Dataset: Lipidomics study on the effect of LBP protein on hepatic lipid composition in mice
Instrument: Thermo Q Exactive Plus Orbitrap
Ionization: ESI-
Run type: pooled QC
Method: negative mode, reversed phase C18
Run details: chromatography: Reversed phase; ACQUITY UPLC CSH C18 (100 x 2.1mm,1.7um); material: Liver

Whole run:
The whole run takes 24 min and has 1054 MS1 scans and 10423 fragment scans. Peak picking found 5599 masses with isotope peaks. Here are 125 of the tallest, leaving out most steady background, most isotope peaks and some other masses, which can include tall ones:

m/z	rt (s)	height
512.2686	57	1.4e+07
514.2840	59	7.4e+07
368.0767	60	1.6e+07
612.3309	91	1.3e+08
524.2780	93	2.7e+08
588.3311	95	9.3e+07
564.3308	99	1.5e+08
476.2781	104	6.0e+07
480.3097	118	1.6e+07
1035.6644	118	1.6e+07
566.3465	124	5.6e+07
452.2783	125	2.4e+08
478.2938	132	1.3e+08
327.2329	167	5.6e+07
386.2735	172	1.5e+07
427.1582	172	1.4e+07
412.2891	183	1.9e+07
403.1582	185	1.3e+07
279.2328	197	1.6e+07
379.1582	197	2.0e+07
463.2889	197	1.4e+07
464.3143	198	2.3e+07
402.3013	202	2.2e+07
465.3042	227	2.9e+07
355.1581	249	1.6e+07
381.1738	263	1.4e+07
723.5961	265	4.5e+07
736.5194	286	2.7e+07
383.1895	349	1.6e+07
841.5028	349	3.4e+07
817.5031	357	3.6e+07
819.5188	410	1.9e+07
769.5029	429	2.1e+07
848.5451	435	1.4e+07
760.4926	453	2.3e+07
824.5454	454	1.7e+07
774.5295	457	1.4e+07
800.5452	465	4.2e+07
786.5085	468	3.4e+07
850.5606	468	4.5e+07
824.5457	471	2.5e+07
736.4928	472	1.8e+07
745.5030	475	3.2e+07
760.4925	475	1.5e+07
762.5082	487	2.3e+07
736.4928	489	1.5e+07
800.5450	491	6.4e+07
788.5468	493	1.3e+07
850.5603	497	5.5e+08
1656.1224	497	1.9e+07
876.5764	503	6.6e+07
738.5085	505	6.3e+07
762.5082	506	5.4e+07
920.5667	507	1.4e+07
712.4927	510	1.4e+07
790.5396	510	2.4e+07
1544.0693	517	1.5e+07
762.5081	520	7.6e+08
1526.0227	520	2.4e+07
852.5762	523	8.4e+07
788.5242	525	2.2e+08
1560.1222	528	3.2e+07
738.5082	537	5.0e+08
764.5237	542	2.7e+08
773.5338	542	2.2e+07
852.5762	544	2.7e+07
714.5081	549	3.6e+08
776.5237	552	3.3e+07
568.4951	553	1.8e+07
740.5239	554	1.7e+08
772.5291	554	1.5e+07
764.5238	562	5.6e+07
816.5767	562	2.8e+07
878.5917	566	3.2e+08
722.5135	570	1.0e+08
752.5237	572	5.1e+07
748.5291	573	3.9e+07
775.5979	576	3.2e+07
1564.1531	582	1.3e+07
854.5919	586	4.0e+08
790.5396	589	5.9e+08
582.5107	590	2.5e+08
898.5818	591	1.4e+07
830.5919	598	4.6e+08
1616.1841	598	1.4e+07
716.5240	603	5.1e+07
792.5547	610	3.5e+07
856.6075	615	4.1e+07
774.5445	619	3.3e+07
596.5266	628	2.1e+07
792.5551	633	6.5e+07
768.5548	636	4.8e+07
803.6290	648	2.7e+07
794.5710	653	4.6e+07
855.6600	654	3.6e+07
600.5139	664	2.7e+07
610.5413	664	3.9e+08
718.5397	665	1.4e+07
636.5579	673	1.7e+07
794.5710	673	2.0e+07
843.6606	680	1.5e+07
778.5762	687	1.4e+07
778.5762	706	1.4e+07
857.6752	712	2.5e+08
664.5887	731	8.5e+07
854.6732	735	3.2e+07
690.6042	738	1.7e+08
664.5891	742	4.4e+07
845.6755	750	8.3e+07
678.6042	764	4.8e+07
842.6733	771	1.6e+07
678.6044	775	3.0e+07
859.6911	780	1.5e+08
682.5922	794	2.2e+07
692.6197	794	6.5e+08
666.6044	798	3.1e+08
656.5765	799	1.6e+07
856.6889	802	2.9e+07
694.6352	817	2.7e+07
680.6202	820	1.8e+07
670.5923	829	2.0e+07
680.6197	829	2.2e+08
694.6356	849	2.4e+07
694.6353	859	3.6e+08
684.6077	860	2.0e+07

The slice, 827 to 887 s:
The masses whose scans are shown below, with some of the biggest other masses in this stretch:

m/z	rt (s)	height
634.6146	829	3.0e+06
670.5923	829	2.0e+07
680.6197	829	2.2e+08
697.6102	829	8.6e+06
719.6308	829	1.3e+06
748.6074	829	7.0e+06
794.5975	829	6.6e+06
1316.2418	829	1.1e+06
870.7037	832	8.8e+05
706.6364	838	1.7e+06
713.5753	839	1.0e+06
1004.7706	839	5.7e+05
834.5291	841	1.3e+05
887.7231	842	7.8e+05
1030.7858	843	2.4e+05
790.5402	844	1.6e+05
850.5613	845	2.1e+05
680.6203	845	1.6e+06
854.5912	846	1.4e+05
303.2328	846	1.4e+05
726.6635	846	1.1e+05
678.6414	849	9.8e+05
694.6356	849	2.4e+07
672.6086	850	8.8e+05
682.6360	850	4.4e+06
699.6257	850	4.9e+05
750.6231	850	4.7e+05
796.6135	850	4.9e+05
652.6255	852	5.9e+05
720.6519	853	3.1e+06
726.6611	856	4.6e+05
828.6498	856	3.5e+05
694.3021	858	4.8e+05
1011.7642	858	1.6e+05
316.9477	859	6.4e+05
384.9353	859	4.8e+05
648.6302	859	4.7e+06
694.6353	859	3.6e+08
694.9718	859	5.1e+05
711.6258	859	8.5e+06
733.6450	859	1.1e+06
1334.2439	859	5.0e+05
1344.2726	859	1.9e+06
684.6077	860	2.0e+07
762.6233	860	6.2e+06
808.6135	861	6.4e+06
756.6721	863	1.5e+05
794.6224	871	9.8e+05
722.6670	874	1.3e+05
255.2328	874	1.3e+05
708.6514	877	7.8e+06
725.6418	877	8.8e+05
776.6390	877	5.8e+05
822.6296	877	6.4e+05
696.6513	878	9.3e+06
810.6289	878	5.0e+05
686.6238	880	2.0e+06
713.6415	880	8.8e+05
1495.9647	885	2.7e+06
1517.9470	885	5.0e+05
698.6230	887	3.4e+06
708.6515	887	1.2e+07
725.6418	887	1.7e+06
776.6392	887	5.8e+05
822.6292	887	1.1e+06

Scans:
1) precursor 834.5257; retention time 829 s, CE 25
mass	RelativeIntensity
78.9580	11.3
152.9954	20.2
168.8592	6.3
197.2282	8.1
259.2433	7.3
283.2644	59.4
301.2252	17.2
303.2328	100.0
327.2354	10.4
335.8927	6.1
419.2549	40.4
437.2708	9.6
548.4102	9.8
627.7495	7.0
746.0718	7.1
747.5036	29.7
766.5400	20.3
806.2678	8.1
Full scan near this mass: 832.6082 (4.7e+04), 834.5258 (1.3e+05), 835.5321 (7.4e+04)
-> Likely formula C46H78NO10P ([M-H]-, ion C46H77NO10P-). Likely class: Glycerophospholipids.
Peak formulas, by exact mass: 548.4102 C36H54NO3- | 303.2328 C20H31O2- | 283.2644 C18H35O2- | 259.2433 C19H31- | 197.2282 C14H29- | 152.9954 C3H6O5P-

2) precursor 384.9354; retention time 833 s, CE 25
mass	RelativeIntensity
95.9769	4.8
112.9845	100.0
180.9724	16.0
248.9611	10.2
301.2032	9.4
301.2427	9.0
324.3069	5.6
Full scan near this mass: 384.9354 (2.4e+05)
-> Probably not a sample metabolite as such: salt cluster ion, C6O6F9Na2-.

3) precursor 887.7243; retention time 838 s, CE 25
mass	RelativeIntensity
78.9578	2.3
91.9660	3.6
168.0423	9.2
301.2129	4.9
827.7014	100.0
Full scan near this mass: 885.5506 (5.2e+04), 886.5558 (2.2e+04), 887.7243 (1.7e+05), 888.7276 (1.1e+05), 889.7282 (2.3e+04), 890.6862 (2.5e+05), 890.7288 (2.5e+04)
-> SM 44:1;O2, C49H99N2O6P, [M+HCOO]-; sphingomyelin by its class-specific fragments.
Peak formulas, by exact mass: 827.7014 C48H96N2O6P- loss of C2H4O2 | 301.2129 C15H29N2O4- | 168.0423 C4H11NO4P-

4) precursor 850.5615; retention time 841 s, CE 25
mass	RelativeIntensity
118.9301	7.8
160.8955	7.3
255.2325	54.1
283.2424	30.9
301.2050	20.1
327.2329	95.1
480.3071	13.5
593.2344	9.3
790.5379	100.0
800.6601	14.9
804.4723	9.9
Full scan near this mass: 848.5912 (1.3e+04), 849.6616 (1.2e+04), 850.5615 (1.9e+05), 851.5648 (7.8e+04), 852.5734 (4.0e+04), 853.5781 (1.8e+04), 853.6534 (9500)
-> The fragments point to phosphatidylcholine: PC 16:0_22:6, C46H80NO8P, [M+HCOO]-.
Peak formulas, by exact mass: 790.5379 C45H77NO8P- loss of C2H4O2 | 327.2329 C22H31O2- | 301.2050 C19H27NO2-• | 283.2424 C21H31- | 255.2325 C16H31O2-

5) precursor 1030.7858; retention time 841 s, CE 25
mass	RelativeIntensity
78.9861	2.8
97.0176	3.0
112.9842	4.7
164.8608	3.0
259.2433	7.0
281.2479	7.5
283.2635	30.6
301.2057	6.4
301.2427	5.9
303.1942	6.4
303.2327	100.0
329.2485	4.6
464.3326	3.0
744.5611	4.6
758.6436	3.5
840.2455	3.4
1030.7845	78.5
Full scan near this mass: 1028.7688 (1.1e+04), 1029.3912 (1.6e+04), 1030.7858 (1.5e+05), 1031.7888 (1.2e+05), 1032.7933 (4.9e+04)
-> Likely formula C61H110NO9P ([M-H]-, ion C61H109NO9P-). Likely class: Glycerophospholipids.
Peak formulas, by exact mass: 1030.7845 C61H109NO9P- (precursor) | 329.2485 C22H33O2- | 303.2327 C20H31O2- | 283.2635 C18H35O2- | 281.2479 C18H33O2- | 259.2433 C19H31-

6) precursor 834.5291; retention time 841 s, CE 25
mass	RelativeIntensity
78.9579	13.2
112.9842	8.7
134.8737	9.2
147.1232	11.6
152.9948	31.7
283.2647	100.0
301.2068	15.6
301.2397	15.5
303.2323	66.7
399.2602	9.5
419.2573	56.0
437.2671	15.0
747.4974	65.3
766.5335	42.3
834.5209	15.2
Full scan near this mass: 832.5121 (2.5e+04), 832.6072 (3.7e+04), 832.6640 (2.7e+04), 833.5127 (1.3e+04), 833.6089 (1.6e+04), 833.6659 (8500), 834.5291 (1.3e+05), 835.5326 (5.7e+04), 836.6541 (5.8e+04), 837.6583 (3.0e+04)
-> The ion is C46H77NO10P-. Likely class: Glycerophospholipids.
Peak formulas, by exact mass: 834.5209 C46H77NO10P- (precursor) | 747.4974 C43H72O8P- loss of C3H5NO2 | 437.2671 C21H42O7P- | 419.2573 C21H40O6P- | 303.2323 C20H31O2- | 283.2647 C18H35O2- | 152.9948 C3H6O5P-

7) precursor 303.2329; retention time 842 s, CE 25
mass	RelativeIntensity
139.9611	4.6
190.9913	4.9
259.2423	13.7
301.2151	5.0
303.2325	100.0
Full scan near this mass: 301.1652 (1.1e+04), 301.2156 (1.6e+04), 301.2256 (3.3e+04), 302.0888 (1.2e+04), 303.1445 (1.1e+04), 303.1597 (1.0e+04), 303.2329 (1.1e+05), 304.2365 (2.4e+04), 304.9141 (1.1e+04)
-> The ion is C20H31O2-. May be an in-source fragment.

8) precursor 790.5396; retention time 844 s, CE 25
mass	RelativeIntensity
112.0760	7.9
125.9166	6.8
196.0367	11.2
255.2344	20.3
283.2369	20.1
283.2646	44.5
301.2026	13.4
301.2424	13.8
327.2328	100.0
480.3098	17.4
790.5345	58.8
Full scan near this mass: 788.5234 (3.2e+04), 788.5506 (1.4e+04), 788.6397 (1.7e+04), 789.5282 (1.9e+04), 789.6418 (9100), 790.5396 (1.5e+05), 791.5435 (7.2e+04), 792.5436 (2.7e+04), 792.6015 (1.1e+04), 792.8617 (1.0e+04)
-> Lipid: PE 18:0_22:6 (C45H78NO8P, [M-H]-). Chain lengths come from the fragments; sn-positions and double-bond positions are open.
Peak formulas, by exact mass: 790.5345 C45H77NO8P- (precursor) | 480.3098 C23H47NO7P- | 327.2328 C22H31O2- | 301.2026 C16H29O5- | 283.2646 C18H35O2- | 196.0367 C9H8O5-• | 112.0760 C6H10NO-

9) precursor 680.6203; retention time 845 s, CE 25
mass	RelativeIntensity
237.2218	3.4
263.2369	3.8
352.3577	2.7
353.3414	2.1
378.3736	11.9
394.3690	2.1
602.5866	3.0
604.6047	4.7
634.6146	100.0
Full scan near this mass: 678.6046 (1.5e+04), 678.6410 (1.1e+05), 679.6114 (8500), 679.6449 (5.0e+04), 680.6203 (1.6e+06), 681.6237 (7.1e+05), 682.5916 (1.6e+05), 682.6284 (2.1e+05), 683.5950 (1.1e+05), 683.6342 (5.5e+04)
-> The ion is C42H82NO5-. Likely class: Sphingolipids.
Peak formulas, by exact mass: 634.6146 C41H80NO3- loss of CH2O2 | 604.6047 C40H78NO2- loss of C2H4O3 | 378.3736 C25H48NO-

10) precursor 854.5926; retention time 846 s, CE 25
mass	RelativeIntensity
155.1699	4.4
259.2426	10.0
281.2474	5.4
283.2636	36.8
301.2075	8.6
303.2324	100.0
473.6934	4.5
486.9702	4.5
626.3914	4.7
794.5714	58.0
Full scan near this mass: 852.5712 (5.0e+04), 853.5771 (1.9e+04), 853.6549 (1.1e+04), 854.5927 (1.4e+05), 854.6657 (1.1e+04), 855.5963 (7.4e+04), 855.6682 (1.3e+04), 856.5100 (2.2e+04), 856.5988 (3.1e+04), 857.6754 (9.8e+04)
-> phosphatidylcholine; PC 18:0_20:4; C46H84NO8P; [M+HCOO]-. Chain lengths come from the fragments; sn-positions and double-bond positions are open.
Peak formulas, by exact mass: 794.5714 C45H81NO8P- loss of C2H4O2 | 303.2324 C20H31O2- | 283.2636 C18H35O2- | 281.2474 C18H33O2- | 259.2426 C19H31-

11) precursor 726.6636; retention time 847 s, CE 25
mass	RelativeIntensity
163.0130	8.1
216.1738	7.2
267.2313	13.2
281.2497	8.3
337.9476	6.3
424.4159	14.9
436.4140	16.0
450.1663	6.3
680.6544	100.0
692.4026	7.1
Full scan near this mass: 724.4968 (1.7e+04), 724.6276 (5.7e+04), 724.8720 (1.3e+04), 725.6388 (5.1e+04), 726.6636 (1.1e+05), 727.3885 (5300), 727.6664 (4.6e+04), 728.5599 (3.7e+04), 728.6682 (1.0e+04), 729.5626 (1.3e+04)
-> The ion is C44H88NO6-. Likely class: Sphingolipids.
Peak formulas, by exact mass: 680.6544 C43H86NO4- loss of CH2O2 | 424.4159 C27H54NO2-

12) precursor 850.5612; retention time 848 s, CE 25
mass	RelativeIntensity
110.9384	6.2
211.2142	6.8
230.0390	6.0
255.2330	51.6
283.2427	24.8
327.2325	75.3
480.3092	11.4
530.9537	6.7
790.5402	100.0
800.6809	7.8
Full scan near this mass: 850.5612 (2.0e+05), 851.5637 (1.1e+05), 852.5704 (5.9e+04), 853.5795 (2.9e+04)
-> [M+HCOO]- of PC 16:0_22:6, C46H80NO8P (rule-based lipid annotation). Double-bond positions are not determined.
Peak formulas, by exact mass: 790.5402 C45H77NO8P- loss of C2H4O2 | 480.3092 C23H47NO7P- | 327.2325 C22H31O2- | 283.2427 C21H31- | 255.2330 C16H31O2-

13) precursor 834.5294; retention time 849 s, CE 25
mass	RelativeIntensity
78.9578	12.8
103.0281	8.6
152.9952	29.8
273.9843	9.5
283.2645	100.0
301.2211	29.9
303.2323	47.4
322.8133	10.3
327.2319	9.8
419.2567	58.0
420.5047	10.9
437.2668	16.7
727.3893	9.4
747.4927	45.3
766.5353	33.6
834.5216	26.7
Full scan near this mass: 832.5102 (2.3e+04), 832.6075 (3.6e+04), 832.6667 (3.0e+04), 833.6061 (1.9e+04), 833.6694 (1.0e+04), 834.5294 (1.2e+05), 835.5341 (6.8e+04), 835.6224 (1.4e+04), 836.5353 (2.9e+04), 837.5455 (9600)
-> Level 3: PS 18:0_22:6 | C46H78NO10P | [M-H]-.
Peak formulas, by exact mass: 834.5216 C46H77NO10P- (precursor) | 437.2668 C21H42O7P- | 419.2567 C21H40O6P- | 327.2319 C22H31O2- | 303.2323 C20H31O2- | 283.2645 C18H35O2- | 152.9952 C3H6O5P-

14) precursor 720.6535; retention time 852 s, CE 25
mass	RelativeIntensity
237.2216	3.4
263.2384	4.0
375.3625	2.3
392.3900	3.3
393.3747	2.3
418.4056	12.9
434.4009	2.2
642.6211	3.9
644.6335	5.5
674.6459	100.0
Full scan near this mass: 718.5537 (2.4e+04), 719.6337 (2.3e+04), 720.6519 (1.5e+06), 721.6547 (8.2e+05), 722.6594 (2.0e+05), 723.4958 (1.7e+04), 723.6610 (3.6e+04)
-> The ion is C45H86NO5-. Likely class: Sphingolipids.
Peak formulas, by exact mass: 674.6459 C44H84NO3- loss of CH2O2 | 644.6335 C43H82NO2- loss of C2H4O3 | 418.4056 C28H52NO-

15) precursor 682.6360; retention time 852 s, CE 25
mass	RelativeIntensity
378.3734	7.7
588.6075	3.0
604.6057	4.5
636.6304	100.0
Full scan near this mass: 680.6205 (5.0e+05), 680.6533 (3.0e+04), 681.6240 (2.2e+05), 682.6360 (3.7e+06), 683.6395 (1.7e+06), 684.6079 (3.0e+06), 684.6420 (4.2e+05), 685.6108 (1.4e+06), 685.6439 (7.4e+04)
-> The ion is C42H84NO5-. Likely class: Sphingolipids.
Peak formulas, by exact mass: 636.6304 C41H82NO3- loss of CH2O2 | 378.3734 C25H48NO-

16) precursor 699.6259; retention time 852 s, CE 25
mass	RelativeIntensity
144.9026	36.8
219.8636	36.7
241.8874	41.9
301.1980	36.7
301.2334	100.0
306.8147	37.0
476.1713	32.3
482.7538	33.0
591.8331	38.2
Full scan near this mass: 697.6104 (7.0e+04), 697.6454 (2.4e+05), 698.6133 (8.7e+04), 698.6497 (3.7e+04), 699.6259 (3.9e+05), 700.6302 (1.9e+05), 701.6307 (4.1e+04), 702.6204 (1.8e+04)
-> Comes out with scan 15, and together they fit one molecule, C41H83NO3, as [M+HCOO]- there and [M+NO3]- here. From this scan alone: Reads as inorganic or metal-containing ion.

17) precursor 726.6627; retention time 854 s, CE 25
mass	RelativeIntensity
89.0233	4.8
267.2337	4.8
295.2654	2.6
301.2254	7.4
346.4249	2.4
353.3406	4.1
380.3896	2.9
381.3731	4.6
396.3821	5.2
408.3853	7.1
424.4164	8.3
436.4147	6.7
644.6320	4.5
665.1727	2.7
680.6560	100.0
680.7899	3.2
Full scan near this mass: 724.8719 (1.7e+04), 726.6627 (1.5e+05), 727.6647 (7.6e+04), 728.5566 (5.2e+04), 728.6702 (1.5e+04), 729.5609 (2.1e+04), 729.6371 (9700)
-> The ion is C44H88NO6-. Likely class: Sphingolipids.
Peak formulas, by exact mass: 680.6560 C43H86NO4- loss of CH2O2 | 436.4147 C28H54NO2- | 424.4164 C27H54NO2- | 408.3853 C26H50NO2- | 381.3731 C25H49O2- | 267.2337 C17H31O2-

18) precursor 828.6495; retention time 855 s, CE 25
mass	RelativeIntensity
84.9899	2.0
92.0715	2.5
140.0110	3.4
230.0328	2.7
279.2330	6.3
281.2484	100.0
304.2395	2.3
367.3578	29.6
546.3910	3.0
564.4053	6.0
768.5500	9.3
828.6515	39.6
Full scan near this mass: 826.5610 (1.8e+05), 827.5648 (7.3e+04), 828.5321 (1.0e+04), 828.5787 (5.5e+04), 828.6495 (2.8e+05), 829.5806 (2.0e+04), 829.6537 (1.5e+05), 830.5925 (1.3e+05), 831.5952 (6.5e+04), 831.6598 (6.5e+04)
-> PE 18:1_24:0, C47H92NO8P, [M-H]-; phosphatidylethanolamine by its class-specific fragments.
Peak formulas, by exact mass: 828.6515 C47H91NO8P- (precursor) | 367.3578 C24H47O2- | 281.2484 C18H33O2- | 279.2330 C18H31O2-

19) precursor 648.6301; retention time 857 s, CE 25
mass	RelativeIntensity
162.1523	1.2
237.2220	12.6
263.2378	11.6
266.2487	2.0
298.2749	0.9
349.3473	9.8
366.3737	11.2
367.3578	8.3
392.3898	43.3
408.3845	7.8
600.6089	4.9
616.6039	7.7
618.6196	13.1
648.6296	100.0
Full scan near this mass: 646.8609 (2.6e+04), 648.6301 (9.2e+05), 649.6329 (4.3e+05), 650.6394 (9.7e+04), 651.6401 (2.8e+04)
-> Lipid Cer 42:1;O2 (C42H83NO3, [M-H]-), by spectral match. Compound class: ceramide.
Peak formulas, by exact mass: 648.6296 C42H82NO3- (precursor) | 616.6039 C41H78NO2- loss of CH4O | 408.3845 C26H50NO2- | 392.3898 C26H50NO- | 367.3578 C24H47O2- | 366.3737 C24H48NO- | 349.3473 C24H45O- | 298.2749 C18H36NO2- | 266.2487 C17H32NO- | 263.2378 C18H31O- | 237.2220 C16H29O-

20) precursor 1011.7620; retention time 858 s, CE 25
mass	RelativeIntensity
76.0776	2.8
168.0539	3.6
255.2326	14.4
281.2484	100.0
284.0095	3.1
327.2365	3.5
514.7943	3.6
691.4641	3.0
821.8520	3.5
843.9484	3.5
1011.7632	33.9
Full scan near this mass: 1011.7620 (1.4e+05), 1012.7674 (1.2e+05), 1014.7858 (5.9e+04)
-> Likely formula C58H109O11P ([M-H]-, ion C58H108O11P-).
Chance of each structure for C58H109O11P [M-H]-: 0.06 CCCCC=CCCCCCCCC(=O)OC(CO)COP(=O)(O)OCC(COC(=O)CCCCCCCC=CCCCCCCCC)OC(=O)CCCCCCCCCCCCCCCCCCC | 0.04 CCCCCCCCC=CCCCCCCCCCCCC(=O)OC(COC(=O)CCCCCCCC=CCCCCCCCC)COP(=O)(O)OCC(CO)OC(=O)CCCCCCCCCCC | 0.04 CCCCCCCCC=CCCCCCCCC(=O)OCC(COP(=O)(O)OCC(CO)OC(=O)CCCCCCCCCCCCCCC)OC(=O)CCCCCCCC=CCCCCCCCC | 0.04 CCCCC=CCCCCCCCC(=O)OCC(COP(=O)(O)OCC(CO)OC(=O)CCCCCCCC=CCCCCCCCC)OC(=O)CCCCCCCCCCCCCCCCCCC | 0.82 not listed
Peak formulas, by exact mass: 1011.7632 C58H108O11P- (precursor) | 281.2484 C18H33O2- | 255.2326 C16H31O2-

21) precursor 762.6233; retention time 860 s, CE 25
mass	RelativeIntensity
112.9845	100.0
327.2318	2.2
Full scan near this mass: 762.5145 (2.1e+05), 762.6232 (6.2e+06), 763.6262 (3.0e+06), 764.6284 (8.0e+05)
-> Appears at about the same time as scan 19, and the two masses fit one molecule, C42H83NO3, as [M-H]- there and [M+CF3COO]- here. Without that clue: The ion is C44H85NNaO7-. Another ion of the same compound would help confirm this.
Peak formulas, by exact mass: 112.9845 C2H2NaO4-

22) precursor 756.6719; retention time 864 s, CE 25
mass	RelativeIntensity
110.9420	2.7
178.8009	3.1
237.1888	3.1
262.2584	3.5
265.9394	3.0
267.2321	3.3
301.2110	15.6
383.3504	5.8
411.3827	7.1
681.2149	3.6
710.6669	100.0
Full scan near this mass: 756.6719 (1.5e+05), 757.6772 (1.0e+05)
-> The ion is C45H90NO7-. Likely class: Sphingolipids. A better scan would help confirm this.
Peak formulas, by exact mass: 710.6669 C44H88NO5- loss of CH2O2

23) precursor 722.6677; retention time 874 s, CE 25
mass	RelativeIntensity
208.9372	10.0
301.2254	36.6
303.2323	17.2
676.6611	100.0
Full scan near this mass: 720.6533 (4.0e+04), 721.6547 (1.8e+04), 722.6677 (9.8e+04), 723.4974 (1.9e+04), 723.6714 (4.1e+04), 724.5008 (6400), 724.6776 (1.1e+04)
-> The ion is C45H88NO5-. Likely class: Sphingolipids.
Peak formulas, by exact mass: 676.6611 C44H86NO3- loss of CH2O2 | 303.2323 C20H31O2-

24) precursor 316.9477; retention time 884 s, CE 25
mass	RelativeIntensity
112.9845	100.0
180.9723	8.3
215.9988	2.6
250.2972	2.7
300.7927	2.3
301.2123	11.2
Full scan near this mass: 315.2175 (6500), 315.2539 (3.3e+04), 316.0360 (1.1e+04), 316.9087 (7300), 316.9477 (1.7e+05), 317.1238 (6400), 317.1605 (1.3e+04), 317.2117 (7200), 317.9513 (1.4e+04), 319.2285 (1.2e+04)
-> Reads as inorganic or metal-containing ion.

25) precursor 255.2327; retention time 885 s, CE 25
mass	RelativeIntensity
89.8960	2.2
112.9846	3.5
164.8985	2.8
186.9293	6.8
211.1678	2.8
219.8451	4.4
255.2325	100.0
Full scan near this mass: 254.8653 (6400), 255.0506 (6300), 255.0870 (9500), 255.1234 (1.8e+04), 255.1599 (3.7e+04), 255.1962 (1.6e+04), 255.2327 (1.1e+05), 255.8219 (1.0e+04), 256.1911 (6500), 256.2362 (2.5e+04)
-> The ion is C16H31O2-. May be an in-source fragment.

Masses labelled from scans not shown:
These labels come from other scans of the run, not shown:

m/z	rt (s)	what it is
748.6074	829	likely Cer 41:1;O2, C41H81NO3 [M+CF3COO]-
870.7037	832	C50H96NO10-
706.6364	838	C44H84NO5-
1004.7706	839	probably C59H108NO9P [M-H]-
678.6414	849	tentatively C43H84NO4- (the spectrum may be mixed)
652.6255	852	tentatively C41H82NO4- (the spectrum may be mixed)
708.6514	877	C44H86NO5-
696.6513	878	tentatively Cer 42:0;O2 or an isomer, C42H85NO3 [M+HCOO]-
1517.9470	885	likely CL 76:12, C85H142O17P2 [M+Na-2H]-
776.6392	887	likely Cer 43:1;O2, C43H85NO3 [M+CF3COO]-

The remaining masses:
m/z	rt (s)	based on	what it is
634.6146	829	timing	probably [M-H]- of the molecule that gives 748.6074 (likely Cer 41:1;O2)
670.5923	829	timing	probably [M+Cl]- of the molecule that gives 748.6074 (likely Cer 41:1;O2)
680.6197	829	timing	probably [M+HCOO]- of the molecule that gives 748.6074 (likely Cer 41:1;O2)
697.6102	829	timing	probably [M+NO3]- of the molecule that gives 748.6074 (likely Cer 41:1;O2)
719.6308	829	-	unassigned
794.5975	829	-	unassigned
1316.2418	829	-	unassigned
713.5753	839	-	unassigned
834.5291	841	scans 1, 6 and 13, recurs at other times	PS 18:0_22:6, C46H78NO10P [M-H]- (perhaps background, or a peak's tail)
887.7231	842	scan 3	SM 44:1;O2, C49H99N2O6P [M+HCOO]-
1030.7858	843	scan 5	probably C61H110NO9P [M-H]-
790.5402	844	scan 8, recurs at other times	PE 18:0_22:6, C45H78NO8P [M-H]- (perhaps background, or a peak's tail)
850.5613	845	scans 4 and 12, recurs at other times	PC 16:0_22:6, C46H80NO8P [M+HCOO]- (perhaps background, or a peak's tail)
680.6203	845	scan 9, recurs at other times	C42H82NO5- (perhaps background, or a peak's tail)
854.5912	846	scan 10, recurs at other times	PC 18:0_20:4, C46H84NO8P [M+HCOO]- (perhaps background, or a peak's tail)
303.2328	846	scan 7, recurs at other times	probably C20H31O2- (perhaps background, or a peak's tail)
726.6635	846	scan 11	C44H88NO6-
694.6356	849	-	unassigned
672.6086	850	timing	probably [M+Cl]- of the molecule that gives 682.6360 (C41H83NO3)
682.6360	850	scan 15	C42H84NO5-, which with 672.6086, 699.6257 and 750.6231 fits [M+HCOO]- of C41H83NO3
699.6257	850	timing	probably [M+NO3]- of the molecule that gives 682.6360 (C41H83NO3)
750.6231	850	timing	probably [M+HCOO+HCOONa]- of the molecule that gives 682.6360 (C41H83NO3)
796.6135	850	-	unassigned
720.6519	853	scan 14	C45H86NO5-
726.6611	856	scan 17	C44H88NO6-
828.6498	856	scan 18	PE 18:1_24:0, C47H92NO8P [M-H]-
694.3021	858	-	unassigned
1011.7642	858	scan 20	probably C58H109O11P [M-H]-
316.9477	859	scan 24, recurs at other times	probably an inorganic or metal-containing ion (perhaps background, or a peak's tail)
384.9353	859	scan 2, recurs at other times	probably a salt cluster ion (perhaps background, or a peak's tail)
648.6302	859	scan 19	putatively Cer 42:1;O2, C42H83NO3 [M-H]-
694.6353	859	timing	probably [M+HCOO]- of the molecule that gives 648.6302 (putatively Cer 42:1;O2)
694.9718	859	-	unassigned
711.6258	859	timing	probably [M+NO3]- of the molecule that gives 648.6302 (putatively Cer 42:1;O2)
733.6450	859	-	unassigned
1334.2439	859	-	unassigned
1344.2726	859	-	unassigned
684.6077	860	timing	probably [M+Cl]- of the molecule that gives 648.6302 (putatively Cer 42:1;O2)
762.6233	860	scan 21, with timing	probably C44H85NNaO7-, though it may just be [M+CF3COO]- of the molecule that gives 648.6302 (putatively Cer 42:1;O2)
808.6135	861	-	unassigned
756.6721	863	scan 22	probably C45H90NO7-
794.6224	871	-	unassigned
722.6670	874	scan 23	C45H88NO5-
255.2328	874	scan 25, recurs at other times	probably C16H31O2- (perhaps background, or a peak's tail)
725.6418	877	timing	probably [M+NO3]- of the molecule that gives 708.6514 (C43H85NO3)
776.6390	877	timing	probably [M+HCOO+HCOONa]- of the molecule that gives 708.6514 (C43H85NO3)
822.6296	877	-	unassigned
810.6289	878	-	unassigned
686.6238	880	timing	probably [M+Cl]- of the molecule that gives 696.6513 (tentatively Cer 42:0;O2 or an isomer)
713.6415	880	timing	probably [M+NO3]- of the molecule that gives 696.6513 (tentatively Cer 42:0;O2 or an isomer)
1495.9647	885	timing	probably [M-H]- of the molecule that gives 1517.9470 (likely CL 76:12)
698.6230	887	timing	probably [M+Cl]- of the molecule that gives 776.6392 (likely Cer 43:1;O2)
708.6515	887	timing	probably [M+HCOO]- of the molecule that gives 776.6392 (likely Cer 43:1;O2)
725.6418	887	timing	probably [M+NO3]- of the molecule that gives 776.6392 (likely Cer 43:1;O2)
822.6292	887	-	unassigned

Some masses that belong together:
- At 829 s, 5 masses probably come from one molecule, likely Cer 41:1;O2 (C41H81NO3): 748.6074 [M+CF3COO]-, 634.6146 [M-H]-, 680.6197 [M+HCOO]-, 670.5923 [M+Cl]- and 697.6102 [M+NO3]-.
- At 850 s, 4 masses probably come from one molecule, C41H83NO3: 682.6360 [M+HCOO]-, 672.6086 [M+Cl]-, 699.6257 [M+NO3]- and 750.6231 [M+HCOO+HCOONa]-.
- At 859 s, 4 masses probably come from one molecule, putatively Cer 42:1;O2 (C42H83NO3): 648.6302 [M-H]-, 694.6353 [M+HCOO]-, 684.6077 [M+Cl]- and 711.6258 [M+NO3]-.
- At 877 s, 3 masses probably come from one molecule, C43H85NO3: 708.6514 [M+HCOO]-, 725.6418 [M+NO3]- and 776.6390 [M+HCOO+HCOONa]-.
- At 878 s, 3 masses probably come from one molecule, tentatively Cer 42:0;O2 or an isomer (C42H85NO3): 696.6513 [M+HCOO]-, 686.6238 [M+Cl]- and 713.6415 [M+NO3]-.
- At 885 s, 2 masses probably come from one molecule, likely CL 76:12 (C85H142O17P2): 1517.9470 [M+Na-2H]- and 1495.9647 [M-H]-.
- At 887 s, 4 masses probably come from one molecule, likely Cer 43:1;O2 (C43H85NO3): 776.6392 [M+CF3COO]-, 708.6515 [M+HCOO]-, 698.6230 [M+Cl]- and 725.6418 [M+NO3]-.